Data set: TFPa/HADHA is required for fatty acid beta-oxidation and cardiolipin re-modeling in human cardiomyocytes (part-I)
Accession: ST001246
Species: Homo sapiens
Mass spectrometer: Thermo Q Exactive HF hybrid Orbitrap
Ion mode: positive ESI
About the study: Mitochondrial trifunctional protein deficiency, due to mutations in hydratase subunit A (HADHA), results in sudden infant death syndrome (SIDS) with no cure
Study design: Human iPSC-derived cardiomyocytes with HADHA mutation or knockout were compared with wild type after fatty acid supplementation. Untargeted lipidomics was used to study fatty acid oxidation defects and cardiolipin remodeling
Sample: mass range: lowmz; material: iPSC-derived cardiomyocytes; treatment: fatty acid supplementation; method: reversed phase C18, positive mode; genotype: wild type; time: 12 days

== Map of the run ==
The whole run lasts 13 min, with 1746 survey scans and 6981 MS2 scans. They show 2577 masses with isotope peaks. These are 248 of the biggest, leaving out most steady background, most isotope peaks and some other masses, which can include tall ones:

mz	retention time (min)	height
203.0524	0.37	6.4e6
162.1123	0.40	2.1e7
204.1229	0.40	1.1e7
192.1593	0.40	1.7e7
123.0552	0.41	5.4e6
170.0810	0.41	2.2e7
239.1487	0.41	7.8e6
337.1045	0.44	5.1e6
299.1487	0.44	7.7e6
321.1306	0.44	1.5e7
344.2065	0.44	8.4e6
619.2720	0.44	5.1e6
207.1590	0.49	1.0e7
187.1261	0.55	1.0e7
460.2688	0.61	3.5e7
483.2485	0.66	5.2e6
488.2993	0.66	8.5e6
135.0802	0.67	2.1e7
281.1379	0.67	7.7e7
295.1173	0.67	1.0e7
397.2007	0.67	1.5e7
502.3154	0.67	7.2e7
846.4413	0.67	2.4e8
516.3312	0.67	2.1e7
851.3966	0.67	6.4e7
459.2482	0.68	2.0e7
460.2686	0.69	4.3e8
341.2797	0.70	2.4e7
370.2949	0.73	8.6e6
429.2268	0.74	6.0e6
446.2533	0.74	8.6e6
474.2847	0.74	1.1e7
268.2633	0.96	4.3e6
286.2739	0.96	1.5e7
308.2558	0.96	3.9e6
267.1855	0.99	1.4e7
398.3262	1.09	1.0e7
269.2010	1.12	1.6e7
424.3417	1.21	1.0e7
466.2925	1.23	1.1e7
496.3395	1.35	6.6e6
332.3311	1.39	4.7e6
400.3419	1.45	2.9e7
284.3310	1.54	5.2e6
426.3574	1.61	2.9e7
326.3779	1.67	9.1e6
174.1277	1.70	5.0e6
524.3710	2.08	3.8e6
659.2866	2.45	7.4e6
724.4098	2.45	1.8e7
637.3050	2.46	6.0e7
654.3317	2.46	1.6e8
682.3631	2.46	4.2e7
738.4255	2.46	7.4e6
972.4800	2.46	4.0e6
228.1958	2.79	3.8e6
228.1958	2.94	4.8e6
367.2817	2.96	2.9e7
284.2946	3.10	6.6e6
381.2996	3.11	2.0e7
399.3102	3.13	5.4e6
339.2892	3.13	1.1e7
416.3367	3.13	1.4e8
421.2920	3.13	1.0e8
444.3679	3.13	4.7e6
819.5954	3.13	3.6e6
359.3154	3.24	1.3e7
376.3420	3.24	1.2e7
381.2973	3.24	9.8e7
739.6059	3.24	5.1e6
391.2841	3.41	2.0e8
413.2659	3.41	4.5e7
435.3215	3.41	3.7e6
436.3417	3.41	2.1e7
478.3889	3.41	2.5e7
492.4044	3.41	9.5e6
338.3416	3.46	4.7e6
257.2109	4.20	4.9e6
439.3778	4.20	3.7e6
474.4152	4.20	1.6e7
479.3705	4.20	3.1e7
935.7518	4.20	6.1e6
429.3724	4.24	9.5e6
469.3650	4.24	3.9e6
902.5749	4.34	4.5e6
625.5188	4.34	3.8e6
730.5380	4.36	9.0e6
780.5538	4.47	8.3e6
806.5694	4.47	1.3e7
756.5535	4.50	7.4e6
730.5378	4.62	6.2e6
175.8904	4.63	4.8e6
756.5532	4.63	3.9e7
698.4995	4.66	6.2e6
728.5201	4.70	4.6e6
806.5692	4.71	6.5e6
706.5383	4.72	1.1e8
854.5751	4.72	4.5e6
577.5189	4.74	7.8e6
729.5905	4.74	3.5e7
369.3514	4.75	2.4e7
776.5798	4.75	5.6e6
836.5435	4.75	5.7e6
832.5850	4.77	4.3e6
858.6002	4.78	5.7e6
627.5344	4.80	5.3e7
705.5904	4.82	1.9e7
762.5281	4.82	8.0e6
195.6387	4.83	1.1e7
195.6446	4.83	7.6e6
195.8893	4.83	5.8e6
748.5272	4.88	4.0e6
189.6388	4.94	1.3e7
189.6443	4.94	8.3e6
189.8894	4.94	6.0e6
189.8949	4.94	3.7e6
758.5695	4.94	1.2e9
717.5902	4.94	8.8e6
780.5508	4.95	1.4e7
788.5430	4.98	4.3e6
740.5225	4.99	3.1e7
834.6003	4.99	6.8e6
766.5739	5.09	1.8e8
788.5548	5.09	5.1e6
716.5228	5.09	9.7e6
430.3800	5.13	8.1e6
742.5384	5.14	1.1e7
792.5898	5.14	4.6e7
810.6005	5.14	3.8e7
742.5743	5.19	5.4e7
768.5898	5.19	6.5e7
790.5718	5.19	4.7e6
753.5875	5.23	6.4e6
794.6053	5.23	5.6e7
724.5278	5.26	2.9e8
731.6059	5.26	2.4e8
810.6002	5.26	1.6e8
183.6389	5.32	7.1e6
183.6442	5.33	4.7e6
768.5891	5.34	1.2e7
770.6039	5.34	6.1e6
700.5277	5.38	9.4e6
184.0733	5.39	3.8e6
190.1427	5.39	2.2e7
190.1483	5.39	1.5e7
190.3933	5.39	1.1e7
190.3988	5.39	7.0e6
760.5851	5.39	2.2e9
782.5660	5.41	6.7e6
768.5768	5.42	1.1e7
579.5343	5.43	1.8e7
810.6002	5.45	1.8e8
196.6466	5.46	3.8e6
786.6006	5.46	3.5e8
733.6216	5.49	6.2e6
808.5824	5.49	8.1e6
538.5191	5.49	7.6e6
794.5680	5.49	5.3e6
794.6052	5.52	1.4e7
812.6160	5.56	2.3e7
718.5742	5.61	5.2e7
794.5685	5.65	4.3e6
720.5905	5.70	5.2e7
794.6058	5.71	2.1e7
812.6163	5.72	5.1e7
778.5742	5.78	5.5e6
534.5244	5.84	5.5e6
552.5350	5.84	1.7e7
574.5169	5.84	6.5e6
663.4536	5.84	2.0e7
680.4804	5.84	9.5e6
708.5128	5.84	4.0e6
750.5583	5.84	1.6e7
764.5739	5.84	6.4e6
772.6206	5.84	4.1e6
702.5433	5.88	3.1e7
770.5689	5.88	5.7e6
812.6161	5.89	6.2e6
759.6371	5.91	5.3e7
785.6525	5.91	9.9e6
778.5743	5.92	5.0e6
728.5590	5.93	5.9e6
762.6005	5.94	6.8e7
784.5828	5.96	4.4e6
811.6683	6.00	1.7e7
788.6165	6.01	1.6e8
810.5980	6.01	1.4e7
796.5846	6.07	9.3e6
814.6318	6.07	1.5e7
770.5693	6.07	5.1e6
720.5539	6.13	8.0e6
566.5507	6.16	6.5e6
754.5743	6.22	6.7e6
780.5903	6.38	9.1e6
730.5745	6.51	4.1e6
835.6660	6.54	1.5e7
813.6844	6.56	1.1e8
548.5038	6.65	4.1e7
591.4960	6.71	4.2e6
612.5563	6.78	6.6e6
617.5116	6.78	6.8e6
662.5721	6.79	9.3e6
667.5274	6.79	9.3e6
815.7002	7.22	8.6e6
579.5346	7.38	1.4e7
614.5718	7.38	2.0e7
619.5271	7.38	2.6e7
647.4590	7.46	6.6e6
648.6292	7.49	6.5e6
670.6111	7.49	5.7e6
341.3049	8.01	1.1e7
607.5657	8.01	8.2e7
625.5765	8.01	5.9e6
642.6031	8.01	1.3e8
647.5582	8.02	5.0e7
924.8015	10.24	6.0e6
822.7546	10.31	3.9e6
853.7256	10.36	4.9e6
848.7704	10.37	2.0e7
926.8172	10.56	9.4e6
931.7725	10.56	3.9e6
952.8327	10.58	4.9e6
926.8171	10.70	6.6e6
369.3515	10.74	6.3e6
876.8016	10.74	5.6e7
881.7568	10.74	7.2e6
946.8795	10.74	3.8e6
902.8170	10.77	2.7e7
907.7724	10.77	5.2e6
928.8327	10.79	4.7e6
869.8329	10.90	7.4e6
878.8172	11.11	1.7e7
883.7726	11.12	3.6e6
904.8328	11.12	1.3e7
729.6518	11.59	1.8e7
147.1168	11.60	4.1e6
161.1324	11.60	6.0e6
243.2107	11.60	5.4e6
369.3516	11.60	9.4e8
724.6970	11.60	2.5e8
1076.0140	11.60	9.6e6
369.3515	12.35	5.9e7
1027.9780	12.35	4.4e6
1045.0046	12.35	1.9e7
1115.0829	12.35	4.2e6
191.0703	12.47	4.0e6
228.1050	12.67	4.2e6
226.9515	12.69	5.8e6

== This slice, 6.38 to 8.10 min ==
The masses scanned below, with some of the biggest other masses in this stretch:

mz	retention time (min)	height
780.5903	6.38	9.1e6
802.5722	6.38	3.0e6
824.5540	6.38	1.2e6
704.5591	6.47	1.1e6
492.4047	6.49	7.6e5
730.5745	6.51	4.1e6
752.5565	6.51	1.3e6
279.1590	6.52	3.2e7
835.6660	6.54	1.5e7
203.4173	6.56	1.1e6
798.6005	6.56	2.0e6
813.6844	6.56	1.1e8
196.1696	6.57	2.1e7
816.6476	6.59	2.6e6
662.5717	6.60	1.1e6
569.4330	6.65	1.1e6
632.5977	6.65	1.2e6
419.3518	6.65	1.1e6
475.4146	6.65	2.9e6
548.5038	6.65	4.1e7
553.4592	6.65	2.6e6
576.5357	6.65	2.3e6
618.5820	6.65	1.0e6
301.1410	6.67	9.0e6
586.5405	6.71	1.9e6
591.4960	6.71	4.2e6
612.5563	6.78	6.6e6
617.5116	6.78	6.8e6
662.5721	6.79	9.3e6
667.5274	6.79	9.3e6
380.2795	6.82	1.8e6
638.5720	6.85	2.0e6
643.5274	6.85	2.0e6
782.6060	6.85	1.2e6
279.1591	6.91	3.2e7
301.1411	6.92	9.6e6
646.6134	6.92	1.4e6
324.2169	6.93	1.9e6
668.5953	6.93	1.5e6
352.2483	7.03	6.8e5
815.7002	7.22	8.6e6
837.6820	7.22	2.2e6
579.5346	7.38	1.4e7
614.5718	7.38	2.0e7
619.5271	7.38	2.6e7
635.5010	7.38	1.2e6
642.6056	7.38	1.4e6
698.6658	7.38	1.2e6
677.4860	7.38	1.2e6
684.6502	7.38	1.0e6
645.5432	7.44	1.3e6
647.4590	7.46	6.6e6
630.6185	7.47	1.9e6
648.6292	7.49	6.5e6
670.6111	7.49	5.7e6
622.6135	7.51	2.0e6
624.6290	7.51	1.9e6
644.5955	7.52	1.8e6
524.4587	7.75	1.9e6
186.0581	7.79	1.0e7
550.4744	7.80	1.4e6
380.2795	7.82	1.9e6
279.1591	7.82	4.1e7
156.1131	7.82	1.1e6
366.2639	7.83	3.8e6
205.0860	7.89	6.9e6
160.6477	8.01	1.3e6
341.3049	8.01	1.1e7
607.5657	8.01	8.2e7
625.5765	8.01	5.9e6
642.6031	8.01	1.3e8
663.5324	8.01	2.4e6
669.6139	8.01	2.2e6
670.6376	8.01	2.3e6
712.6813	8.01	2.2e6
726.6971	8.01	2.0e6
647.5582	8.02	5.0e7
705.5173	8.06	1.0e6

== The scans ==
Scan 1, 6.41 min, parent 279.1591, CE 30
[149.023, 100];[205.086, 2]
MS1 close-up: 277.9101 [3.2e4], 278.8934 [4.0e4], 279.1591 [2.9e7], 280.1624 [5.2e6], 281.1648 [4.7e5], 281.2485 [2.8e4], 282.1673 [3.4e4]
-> Tentatively Dibutyl phthalate, CCCCOC(=O)c1ccccc1C(=O)OCCCC or a related isomer (C16H22O4, [M+H]+). (p = 0.61).
Annotated peaks:
149.023: C8H5O3+
Ranked candidates for C16H22O4 [M+H]+:
44% Dibutyl phthalate, CCCCOC(=O)c1ccccc1C(=O)OCCCC
6% Diisobutyl phthalate, CC(C)COC(=O)c1ccccc1C(=O)OCC(C)C
5% Octyl hydrogen phthalate, CCCCCCCCOC(=O)c1ccccc1C(=O)O
45% something else

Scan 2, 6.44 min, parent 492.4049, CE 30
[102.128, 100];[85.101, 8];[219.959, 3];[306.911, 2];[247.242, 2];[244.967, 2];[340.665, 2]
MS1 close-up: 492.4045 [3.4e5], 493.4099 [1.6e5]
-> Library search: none. Formula candidates: C30H54NO4+ 0.87. If right, neutral C30H53NO4, [M+H]+. Under C30H54NO4+: peaks explained: 102.128 C6H16N+, 85.101 C6H13+.

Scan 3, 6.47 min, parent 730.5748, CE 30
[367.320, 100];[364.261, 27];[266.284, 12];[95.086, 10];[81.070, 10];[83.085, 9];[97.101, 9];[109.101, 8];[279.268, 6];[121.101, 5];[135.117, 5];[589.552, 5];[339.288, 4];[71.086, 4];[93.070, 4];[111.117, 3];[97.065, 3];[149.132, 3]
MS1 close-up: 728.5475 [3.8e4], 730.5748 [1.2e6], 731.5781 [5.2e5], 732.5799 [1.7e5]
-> Composition C41H81NO7P+; not identified further. (p = 0.99). Class: Glycerophospholipids.
Annotated peaks:
81.070: C6H9+
83.085: C6H11+
95.086: C7H11+
97.101: C7H13+
109.101: C8H13+
121.101: C9H13+
135.117: C10H15+
266.284: C18H36N+
279.268: C19H35O+
364.261: C18H39NO4P+
367.320: C23H43O3+

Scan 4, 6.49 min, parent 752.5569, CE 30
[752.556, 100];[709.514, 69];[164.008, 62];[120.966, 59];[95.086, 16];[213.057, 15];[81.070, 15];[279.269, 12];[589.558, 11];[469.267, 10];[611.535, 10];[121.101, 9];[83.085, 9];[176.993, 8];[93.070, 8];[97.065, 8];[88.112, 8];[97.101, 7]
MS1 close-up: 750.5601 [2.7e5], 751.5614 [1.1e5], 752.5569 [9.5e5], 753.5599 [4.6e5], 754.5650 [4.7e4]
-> Likely the lipid PE O-36:2 (C41H80NO7P, [M+Na]+). Another ion of the same compound would help confirm this. (p = 0.87).
Annotated peaks:
81.070: C6H9+
83.085: C6H11+
88.112: C5H14N+
93.070: C7H9+
95.086: C7H11+
97.065: C6H9O+
97.101: C7H13+
121.101: C9H13+
164.008: C2H8NNaO4P+
176.993: C3H7NaO5P+
279.269: C19H35O+
611.535: C39H72NaO3+
709.514: C39H75NaO7P+ (C2H5N lost)
752.556: C41H80NNaO7P+ precursor

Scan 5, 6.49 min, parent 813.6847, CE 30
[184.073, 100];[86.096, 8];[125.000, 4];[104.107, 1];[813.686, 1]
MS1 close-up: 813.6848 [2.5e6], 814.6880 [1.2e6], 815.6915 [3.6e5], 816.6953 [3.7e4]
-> [M+H]+ of SM 42:2;O2, C47H93N2O6P. (p = 0.98).
Annotated peaks:
86.096: C5H12N+
125.000: C2H6O4P+
184.073: C5H15NO4P+
813.686: C47H94N2O6P+ precursor

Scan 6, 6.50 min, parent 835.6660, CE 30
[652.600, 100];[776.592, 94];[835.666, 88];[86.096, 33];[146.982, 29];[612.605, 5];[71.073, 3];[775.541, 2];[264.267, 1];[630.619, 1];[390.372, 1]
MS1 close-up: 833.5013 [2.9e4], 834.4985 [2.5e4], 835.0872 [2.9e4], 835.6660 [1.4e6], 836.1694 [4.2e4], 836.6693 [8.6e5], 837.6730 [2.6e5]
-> Appears at about the same time as scan 5, and together they fit one molecule, C47H93N2O6P, as [M+H]+ there and [M+Na]+ here. [M+Na]+ of SM 42:2;O2, C47H93N2O6P. (p = 0.96).
Annotated peaks:
86.096: C5H12N+
146.982: C2H5NaO4P+
612.605: C40H79NNaO+
652.600: C42H79NNaO2+
776.592: C44H84NNaO6P+ (C3H9N lost)
835.666: C47H93N2NaO6P+ precursor

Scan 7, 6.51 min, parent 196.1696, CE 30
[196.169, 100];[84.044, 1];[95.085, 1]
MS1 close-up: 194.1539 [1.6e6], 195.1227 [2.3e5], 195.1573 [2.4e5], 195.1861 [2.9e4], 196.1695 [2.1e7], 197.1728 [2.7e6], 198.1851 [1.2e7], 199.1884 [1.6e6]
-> Composition C12H22NO+; not identified further. (p = 0.99).
Annotated peaks:
84.044: C4H6NO+
95.085: C7H11+
196.169: C12H22NO+ precursor

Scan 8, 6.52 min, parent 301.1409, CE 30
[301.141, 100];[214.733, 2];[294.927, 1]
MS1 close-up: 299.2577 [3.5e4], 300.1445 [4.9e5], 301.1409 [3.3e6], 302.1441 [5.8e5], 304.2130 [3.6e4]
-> Composition C16H22NaO4+; not identified further. Another ion of the same compound would help confirm this.

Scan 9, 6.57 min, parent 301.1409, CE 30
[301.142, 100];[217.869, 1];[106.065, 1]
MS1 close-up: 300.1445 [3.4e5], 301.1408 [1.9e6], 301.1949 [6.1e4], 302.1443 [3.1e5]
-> Composition C16H22NaO4+; not identified further. Another ion of the same compound would help confirm this.

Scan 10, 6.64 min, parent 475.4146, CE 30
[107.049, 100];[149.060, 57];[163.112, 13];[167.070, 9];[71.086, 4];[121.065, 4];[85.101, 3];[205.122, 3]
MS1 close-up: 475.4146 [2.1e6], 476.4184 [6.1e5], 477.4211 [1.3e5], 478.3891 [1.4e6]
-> Likely octadecyl 3-(3-tert-butyl-4-hydroxyphenyl)propanoate, CCCCCCCCCCCCCCCCCCOC(=O)CCc1ccc(O)c(C(C)(C)C)c1 or a close isomer (C31H54O3, [M+H]+). (p = 0.71).
Annotated peaks:
107.049: C7H7O+
149.060: C9H9O2+
163.112: C11H15O+
167.070: C9H11O3+

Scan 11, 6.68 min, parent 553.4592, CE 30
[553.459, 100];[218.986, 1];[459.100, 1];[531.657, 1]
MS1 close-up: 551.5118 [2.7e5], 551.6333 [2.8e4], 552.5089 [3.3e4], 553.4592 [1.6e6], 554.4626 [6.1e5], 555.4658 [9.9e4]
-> Composition C35H62NaO3+; not identified further. Another ion of the same compound would help confirm this.

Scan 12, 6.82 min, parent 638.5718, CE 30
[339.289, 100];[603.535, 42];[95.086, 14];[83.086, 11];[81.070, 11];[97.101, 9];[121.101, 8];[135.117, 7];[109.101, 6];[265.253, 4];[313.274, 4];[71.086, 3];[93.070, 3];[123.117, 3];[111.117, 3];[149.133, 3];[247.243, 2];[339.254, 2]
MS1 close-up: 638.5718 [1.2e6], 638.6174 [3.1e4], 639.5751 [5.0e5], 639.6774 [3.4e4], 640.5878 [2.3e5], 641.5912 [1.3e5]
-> DG 18:1_18:1, C39H72O5, [M+NH4]+; diacylglycerol by its class-specific fragments.
Annotated peaks:
81.070: C6H9+
83.086: C6H11+
95.086: C7H11+
97.101: C7H13+
109.101: C8H13+
121.101: C9H13+
135.117: C10H15+
265.253: C18H33O+
339.289: C21H39O3+
603.535: C39H71O4+ (H2O + NH3 lost)

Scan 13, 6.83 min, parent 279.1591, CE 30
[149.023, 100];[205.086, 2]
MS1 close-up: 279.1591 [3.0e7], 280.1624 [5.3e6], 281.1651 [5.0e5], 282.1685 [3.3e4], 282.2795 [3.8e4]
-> Tentatively Dibutyl phthalate, CCCCOC(=O)c1ccccc1C(=O)OCCCC or a related isomer (C16H22O4, [M+H]+). (p = 0.62).
Annotated peaks:
149.023: C8H5O3+
Ranked candidates for C16H22O4 [M+H]+:
44% Dibutyl phthalate, CCCCOC(=O)c1ccccc1C(=O)OCCCC
6% Diisobutyl phthalate, CC(C)COC(=O)c1ccccc1C(=O)OCC(C)C
5% Octyl hydrogen phthalate, CCCCCCCCOC(=O)c1ccccc1C(=O)O
45% something else

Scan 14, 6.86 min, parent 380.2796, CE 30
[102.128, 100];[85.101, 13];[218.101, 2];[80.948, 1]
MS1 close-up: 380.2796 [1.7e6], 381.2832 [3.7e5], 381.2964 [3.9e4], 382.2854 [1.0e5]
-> Ion formula probably C22H38NO4+. (p = 0.74).
Annotated peaks:
85.101: C6H13+
102.128: C6H16N+

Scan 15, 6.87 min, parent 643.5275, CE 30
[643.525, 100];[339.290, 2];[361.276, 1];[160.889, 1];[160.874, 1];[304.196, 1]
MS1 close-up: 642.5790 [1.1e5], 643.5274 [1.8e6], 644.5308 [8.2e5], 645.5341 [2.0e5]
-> Appears at about the same time as scan 12, and together they fit one molecule, C39H72O5, as [M+NH4]+ there and [M+Na]+ here. The ion is then C39H72NaO5+.

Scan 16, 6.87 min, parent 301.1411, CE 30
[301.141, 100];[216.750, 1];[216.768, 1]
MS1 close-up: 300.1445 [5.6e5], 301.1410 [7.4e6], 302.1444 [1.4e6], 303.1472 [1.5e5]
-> Composition C16H22NaO4+; not identified further. Another ion of the same compound would help confirm this.

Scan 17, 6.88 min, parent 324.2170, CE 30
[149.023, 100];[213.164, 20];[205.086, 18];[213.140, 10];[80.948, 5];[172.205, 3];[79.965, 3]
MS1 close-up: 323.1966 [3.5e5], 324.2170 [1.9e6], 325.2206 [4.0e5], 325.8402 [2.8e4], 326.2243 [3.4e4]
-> Likely formula C18H26O4 ([M+NH4]+, ion C18H30NO4+). (p = 0.95).
Annotated peaks:
149.023: C8H5O3+
213.164: C16H21+
Ranked candidates for C18H26O4 [M+NH4]+:
12% 1-O-butyl 2-O-hexyl benzene-1,2-dicarboxylate, CCCCCCOC(=O)c1ccccc1C(=O)OCCCC
88% something else

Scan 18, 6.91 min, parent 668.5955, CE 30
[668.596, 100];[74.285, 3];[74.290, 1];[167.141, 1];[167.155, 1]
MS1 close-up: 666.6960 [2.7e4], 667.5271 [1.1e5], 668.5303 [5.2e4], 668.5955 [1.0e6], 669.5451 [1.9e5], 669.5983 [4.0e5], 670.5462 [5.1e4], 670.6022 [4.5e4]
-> Composition C42H79NNaO3+; not identified further. Another ion of the same compound would help confirm this.

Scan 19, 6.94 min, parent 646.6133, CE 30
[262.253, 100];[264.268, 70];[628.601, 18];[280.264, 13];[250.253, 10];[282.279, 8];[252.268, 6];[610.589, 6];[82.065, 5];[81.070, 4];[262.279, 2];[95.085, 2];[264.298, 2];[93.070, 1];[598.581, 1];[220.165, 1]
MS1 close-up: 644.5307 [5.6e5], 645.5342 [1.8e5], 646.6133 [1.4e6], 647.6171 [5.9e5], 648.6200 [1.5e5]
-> Cer 42:3;O2, C42H79NO3, [M+H]+; ceramide by its class-specific fragments. Only the total of carbons and double bonds is known.
Annotated peaks:
82.065: C5H8N+
250.253: C17H32N+
252.268: C17H34N+
262.253: C18H32N+
264.268: C18H34N+
280.264: C18H34NO+
282.279: C18H36NO+
628.601: C42H78NO2+ (H2O lost)

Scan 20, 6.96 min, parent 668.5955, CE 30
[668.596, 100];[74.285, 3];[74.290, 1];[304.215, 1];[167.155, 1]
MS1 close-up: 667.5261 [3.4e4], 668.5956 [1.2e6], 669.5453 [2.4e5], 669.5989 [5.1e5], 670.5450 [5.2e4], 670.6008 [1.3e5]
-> Comes out with scan 19, and together they fit one molecule, C42H79NO3, as [M+H]+ there and [M+Na]+ here. So this ion is probably C42H79NNaO3+.

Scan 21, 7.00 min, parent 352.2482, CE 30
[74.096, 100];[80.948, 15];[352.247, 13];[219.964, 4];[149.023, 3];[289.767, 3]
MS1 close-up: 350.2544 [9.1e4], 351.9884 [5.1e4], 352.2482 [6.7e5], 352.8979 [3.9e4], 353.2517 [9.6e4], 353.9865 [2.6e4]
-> Ion formula probably C20H34NO4+. (p = 0.74).
Annotated peaks:
74.096: C4H12N+
352.247: C20H34NO4+ precursor

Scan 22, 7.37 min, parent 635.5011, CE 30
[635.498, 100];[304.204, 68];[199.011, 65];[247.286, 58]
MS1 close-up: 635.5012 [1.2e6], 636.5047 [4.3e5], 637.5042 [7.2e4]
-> Composition C37H72KO5+; not identified further. Another ion of the same compound would help confirm this.

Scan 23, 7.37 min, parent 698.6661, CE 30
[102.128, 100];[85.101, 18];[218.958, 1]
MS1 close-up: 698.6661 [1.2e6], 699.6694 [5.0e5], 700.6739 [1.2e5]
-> Ion formula probably C43H88NO5+. (p = 0.84).
Annotated peaks:
85.101: C6H13+

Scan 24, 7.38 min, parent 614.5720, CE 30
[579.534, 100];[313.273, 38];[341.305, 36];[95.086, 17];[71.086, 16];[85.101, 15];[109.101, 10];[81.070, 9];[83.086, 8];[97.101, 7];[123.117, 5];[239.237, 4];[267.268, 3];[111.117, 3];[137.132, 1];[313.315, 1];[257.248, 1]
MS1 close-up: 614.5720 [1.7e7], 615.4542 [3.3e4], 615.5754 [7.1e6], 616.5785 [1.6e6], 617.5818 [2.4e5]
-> Appears at about the same time as scan 22, and the two masses fit one molecule, C37H72O5, as [M+K]+ there and [M+NH4]+ here. Fragments are those of a diacylglycerol. Mass fits DG 16:0_18:0, C37H72O5, as [M+NH4]+.
Annotated peaks:
71.086: C5H11+
81.070: C6H9+
83.086: C6H11+
85.101: C6H13+
95.086: C7H11+
97.101: C7H13+
109.101: C8H13+
123.117: C9H15+
239.237: C16H31O+
313.273: C19H37O3+
341.305: C21H41O3+
579.534: C37H71O4+ (H2O + NH3 lost)

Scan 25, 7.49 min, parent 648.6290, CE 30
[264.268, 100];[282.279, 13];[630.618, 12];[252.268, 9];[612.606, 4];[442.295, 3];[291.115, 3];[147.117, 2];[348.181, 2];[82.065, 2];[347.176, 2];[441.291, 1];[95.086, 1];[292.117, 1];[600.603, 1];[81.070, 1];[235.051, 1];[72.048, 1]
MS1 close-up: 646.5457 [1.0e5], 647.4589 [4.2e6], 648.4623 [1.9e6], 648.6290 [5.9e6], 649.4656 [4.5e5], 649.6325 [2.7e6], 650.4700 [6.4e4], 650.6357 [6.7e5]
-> [M+H]+ of Cer 18:1;O2/24:1, C42H81NO3 (rule-based lipid annotation).
Annotated peaks:
252.268: C17H34N+
264.268: C18H34N+
282.279: C18H36NO+
630.618: C42H80NO2+ (H2O lost)

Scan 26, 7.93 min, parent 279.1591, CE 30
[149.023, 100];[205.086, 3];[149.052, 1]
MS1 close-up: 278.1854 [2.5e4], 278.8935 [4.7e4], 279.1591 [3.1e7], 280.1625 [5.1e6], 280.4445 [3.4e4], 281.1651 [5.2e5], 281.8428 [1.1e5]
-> Tentatively Dibutyl phthalate, CCCCOC(=O)c1ccccc1C(=O)OCCCC or a related isomer (C16H22O4, [M+H]+). (p = 0.57).
Annotated peaks:
149.023: C8H5O3+
Ranked candidates for C16H22O4 [M+H]+:
44% Dibutyl phthalate, CCCCOC(=O)c1ccccc1C(=O)OCCCC
5% Diisobutyl phthalate, CC(C)COC(=O)c1ccccc1C(=O)OCC(C)C
5% Octyl hydrogen phthalate, CCCCCCCCOC(=O)c1ccccc1C(=O)O
46% something else

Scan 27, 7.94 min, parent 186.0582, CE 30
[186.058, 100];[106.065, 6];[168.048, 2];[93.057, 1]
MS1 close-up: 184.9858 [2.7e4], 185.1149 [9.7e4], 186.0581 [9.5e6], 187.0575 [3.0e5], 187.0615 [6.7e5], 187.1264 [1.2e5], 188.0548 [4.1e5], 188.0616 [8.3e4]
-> Ion formula probably C8H12NO2S+. This spectrum alone may not be enough to confirm it. (p = 0.80).
Annotated peaks:
93.057: C6H7N+•
106.065: C7H8N+ (CH4O2S lost)
168.048: C8H10NOS+ (H2O lost)
186.058: C8H12NO2S+ precursor

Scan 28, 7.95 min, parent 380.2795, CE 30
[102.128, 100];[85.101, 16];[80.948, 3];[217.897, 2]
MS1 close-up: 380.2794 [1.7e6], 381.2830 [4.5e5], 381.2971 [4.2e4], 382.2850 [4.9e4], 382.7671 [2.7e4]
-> Ion formula probably C22H38NO4+. (p = 0.82).
Annotated peaks:
85.101: C6H13+
102.128: C6H16N+

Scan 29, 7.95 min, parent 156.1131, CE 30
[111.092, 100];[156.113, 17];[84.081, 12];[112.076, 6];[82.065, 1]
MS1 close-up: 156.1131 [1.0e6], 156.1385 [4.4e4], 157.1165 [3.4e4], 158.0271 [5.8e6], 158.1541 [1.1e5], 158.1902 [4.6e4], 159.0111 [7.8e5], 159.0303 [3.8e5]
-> Likely formula C7H13N3O ([M+H]+, ion C7H14N3O+). (p = 0.71). Class: Carboxylic acids and derivatives.
Annotated peaks:
84.081: C5H10N+ (C2H4N2O lost)
111.092: C6H11N2+ (CH3NO lost)
112.076: C6H10NO+ (CH4N2 lost)
156.113: C7H14N3O+ precursor

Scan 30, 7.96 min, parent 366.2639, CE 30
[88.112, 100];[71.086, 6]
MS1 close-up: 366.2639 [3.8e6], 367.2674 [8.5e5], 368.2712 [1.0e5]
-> Ion formula probably C21H36NO4+. (p = 0.74).
Annotated peaks:
71.086: C5H11+
88.112: C5H14N+

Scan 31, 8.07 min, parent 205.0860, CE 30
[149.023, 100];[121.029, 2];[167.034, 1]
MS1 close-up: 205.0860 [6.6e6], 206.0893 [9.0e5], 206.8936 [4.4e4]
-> Composition C12H13O3+; not identified further. May be an in-source fragment. (p = 0.99).
Annotated peaks:
149.023: C8H5O3+ (C4H8 lost)

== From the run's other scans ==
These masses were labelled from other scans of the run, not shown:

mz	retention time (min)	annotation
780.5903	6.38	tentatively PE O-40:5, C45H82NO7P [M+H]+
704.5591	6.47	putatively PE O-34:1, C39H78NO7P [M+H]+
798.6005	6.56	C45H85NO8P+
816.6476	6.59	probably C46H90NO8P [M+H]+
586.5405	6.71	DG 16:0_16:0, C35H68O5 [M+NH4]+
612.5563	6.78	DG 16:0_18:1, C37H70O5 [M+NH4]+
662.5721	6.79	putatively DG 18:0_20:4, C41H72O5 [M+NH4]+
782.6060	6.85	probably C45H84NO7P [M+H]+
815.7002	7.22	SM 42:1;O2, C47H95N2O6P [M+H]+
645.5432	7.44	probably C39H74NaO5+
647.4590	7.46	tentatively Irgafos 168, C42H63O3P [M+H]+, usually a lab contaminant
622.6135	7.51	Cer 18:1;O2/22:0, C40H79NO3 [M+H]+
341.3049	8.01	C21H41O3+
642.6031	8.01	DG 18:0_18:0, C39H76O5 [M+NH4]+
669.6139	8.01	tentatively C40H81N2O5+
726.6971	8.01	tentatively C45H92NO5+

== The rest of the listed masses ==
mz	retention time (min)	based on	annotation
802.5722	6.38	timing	probably [M+Na]+ of the molecule that gives 780.5903 (tentatively PE O-40:5)
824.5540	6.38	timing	probably [M+2Na-H]+ of the molecule that gives 780.5903 (tentatively PE O-40:5)
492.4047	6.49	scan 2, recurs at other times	not assigned (perhaps background, or a peak's tail)
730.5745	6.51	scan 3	C41H81NO7P+
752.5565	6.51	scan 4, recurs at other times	likely PE O-36:2, C41H80NO7P [M+Na]+ (perhaps background, or a peak's tail)
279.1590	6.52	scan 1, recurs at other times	tentatively Dibutyl phthalate or an isomer, C16H22O4 [M+H]+, usually a lab contaminant (perhaps background, or a peak's tail)
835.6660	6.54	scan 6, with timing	probably [M+Na]+ of the molecule that gives 813.6844 (SM 42:2;O2)
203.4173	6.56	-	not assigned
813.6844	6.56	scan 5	SM 42:2;O2, C47H93N2O6P [M+H]+
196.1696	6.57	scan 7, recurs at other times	C12H22NO+ (perhaps background, or a peak's tail)
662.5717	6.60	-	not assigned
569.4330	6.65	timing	probably [M+K]+ of the molecule that gives 553.4592 (C35H62O3)
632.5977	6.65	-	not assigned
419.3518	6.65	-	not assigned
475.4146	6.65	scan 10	likely octadecyl 3-(3-tert-butyl-4-hydroxyphenyl)propanoate or an isomer, C31H54O3 [M+H]+, usually a lab contaminant
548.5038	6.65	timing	probably [M+NH4]+ of the molecule that gives 553.4592 (C35H62O3)
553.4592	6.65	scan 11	probably C35H62NaO3+, which with 548.5038 and 569.4330 fits [M+Na]+ of C35H62O3
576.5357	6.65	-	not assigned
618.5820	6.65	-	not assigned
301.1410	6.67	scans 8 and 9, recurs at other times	probably C16H22NaO4+ (perhaps background, or a peak's tail)
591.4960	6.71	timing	probably [M+Na]+ of the molecule that gives 586.5405 (DG 16:0_16:0)
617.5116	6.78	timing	probably [M+Na]+ of the molecule that gives 612.5563 (DG 16:0_18:1)
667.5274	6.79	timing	probably [M+Na]+ of the molecule that gives 662.5721 (putatively DG 18:0_20:4)
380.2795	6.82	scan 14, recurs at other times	tentatively C22H38NO4+ (perhaps background, or a peak's tail)
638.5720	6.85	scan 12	DG 18:1_18:1, C39H72O5 [M+NH4]+
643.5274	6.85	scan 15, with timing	probably [M+Na]+ of the molecule that gives 638.5720 (DG 18:1_18:1)
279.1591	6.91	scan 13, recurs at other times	tentatively Dibutyl phthalate or an isomer, C16H22O4 [M+H]+, usually a lab contaminant (perhaps background, or a peak's tail)
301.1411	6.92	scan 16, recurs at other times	probably C16H22NaO4+ (perhaps background, or a peak's tail)
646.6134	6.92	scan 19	Cer 42:3;O2, C42H79NO3 [M+H]+
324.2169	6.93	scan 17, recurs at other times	probably C18H26O4 [M+NH4]+ (perhaps background, or a peak's tail)
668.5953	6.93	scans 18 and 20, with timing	probably [M+Na]+ of the molecule that gives 646.6134 (Cer 42:3;O2)
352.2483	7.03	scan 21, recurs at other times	tentatively C20H34NO4+ (perhaps background, or a peak's tail)
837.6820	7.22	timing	probably [M+Na]+ of the molecule that gives 815.7002 (SM 42:1;O2)
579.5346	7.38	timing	probably [M+H-H2O]+ of the molecule that gives 614.5718 (DG 16:0_18:0)
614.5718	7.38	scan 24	DG 16:0_18:0, C37H72O5 [M+NH4]+
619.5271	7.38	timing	probably [M+Na]+ of the molecule that gives 614.5718 (DG 16:0_18:0)
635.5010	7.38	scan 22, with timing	probably [M+K]+ of the molecule that gives 614.5718 (DG 16:0_18:0)
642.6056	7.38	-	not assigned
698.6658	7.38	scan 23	tentatively C43H88NO5+
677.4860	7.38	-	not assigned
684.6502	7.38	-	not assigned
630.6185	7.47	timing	probably [M+H-H2O]+ of the molecule that gives 648.6292 (Cer 18:1;O2/24:1)
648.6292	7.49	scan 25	Cer 18:1;O2/24:1, C42H81NO3 [M+H]+
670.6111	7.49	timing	probably [M+Na]+ of the molecule that gives 648.6292 (Cer 18:1;O2/24:1)
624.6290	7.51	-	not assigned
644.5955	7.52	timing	probably [M+Na]+ of the molecule that gives 622.6135 (Cer 18:1;O2/22:0)
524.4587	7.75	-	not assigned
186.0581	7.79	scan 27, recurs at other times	tentatively C8H12NO2S+ (perhaps background, or a peak's tail)
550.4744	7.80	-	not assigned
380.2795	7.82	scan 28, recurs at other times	tentatively C22H38NO4+ (perhaps background, or a peak's tail)
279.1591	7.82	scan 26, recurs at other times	tentatively Dibutyl phthalate or an isomer, C16H22O4 [M+H]+, usually a lab contaminant (perhaps background, or a peak's tail)
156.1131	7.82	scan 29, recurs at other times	probably C7H13N3O [M+H]+ (perhaps background, or a peak's tail)
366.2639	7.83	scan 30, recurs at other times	tentatively C21H36NO4+ (perhaps background, or a peak's tail)
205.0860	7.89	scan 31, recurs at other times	C12H13O3+ (perhaps background, or a peak's tail)
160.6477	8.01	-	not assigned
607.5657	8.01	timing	probably [M+H-H2O]+ of the molecule that gives 642.6031 (DG 18:0_18:0)
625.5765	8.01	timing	probably [M+H]+ of the molecule that gives 642.6031 (DG 18:0_18:0)
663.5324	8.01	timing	probably [M+K]+ of the molecule that gives 642.6031 (DG 18:0_18:0)
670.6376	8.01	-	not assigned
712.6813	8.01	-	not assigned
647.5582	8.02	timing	probably [M+Na]+ of the molecule that gives 642.6031 (DG 18:0_18:0)
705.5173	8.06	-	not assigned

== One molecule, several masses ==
- At 6.38 min, 3 masses probably come from one molecule, tentatively PE O-40:5 (C45H82NO7P): 780.5903 [M+H]+, 802.5722 [M+Na]+ and 824.5540 [M+2Na-H]+.
- At 6.56 min, 2 masses probably come from one molecule, SM 42:2;O2 (C47H93N2O6P): 813.6844 [M+H]+ and 835.6660 [M+Na]+.
- At 6.65 min, 3 masses probably come from one molecule, C35H62O3: 553.4592 [M+Na]+, 548.5038 [M+NH4]+ and 569.4330 [M+K]+.
- At 6.71 min, 2 masses probably come from one molecule, DG 16:0_16:0 (C35H68O5): 586.5405 [M+NH4]+ and 591.4960 [M+Na]+.
- At 6.78 min, 2 masses probably come from one molecule, DG 16:0_18:1 (C37H70O5): 612.5563 [M+NH4]+ and 617.5116 [M+Na]+.
- At 6.79 min, 2 masses probably come from one molecule, putatively DG 18:0_20:4 (C41H72O5): 662.5721 [M+NH4]+ and 667.5274 [M+Na]+.
- At 6.85 min, 2 masses probably come from one molecule, DG 18:1_18:1 (C39H72O5): 638.5720 [M+NH4]+ and 643.5274 [M+Na]+.
- At 6.92 min, 2 masses probably come from one molecule, Cer 42:3;O2 (C42H79NO3): 646.6134 [M+H]+ and 668.5953 [M+Na]+.
- At 7.22 min, 2 masses probably come from one molecule, SM 42:1;O2 (C47H95N2O6P): 815.7002 [M+H]+ and 837.6820 [M+Na]+.
- At 7.38 min, 4 masses probably come from one molecule, DG 16:0_18:0 (C37H72O5): 614.5718 [M+NH4]+, 619.5271 [M+Na]+, 635.5010 [M+K]+ and 579.5346 [M+H-H2O]+.
- At 7.49 min, 3 masses probably come from one molecule, Cer 18:1;O2/24:1 (C42H81NO3): 648.6292 [M+H]+, 670.6111 [M+Na]+ and 630.6185 [M+H-H2O]+.
- At 7.51 min, 2 masses probably come from one molecule, Cer 18:1;O2/22:0 (C40H79NO3): 622.6135 [M+H]+ and 644.5955 [M+Na]+.
- At 8.01 min, 5 masses probably come from one molecule, DG 18:0_18:0 (C39H76O5): 642.6031 [M+NH4]+, 625.5765 [M+H]+, 647.5582 [M+Na]+, 663.5324 [M+K]+ and 607.5657 [M+H-H2O]+.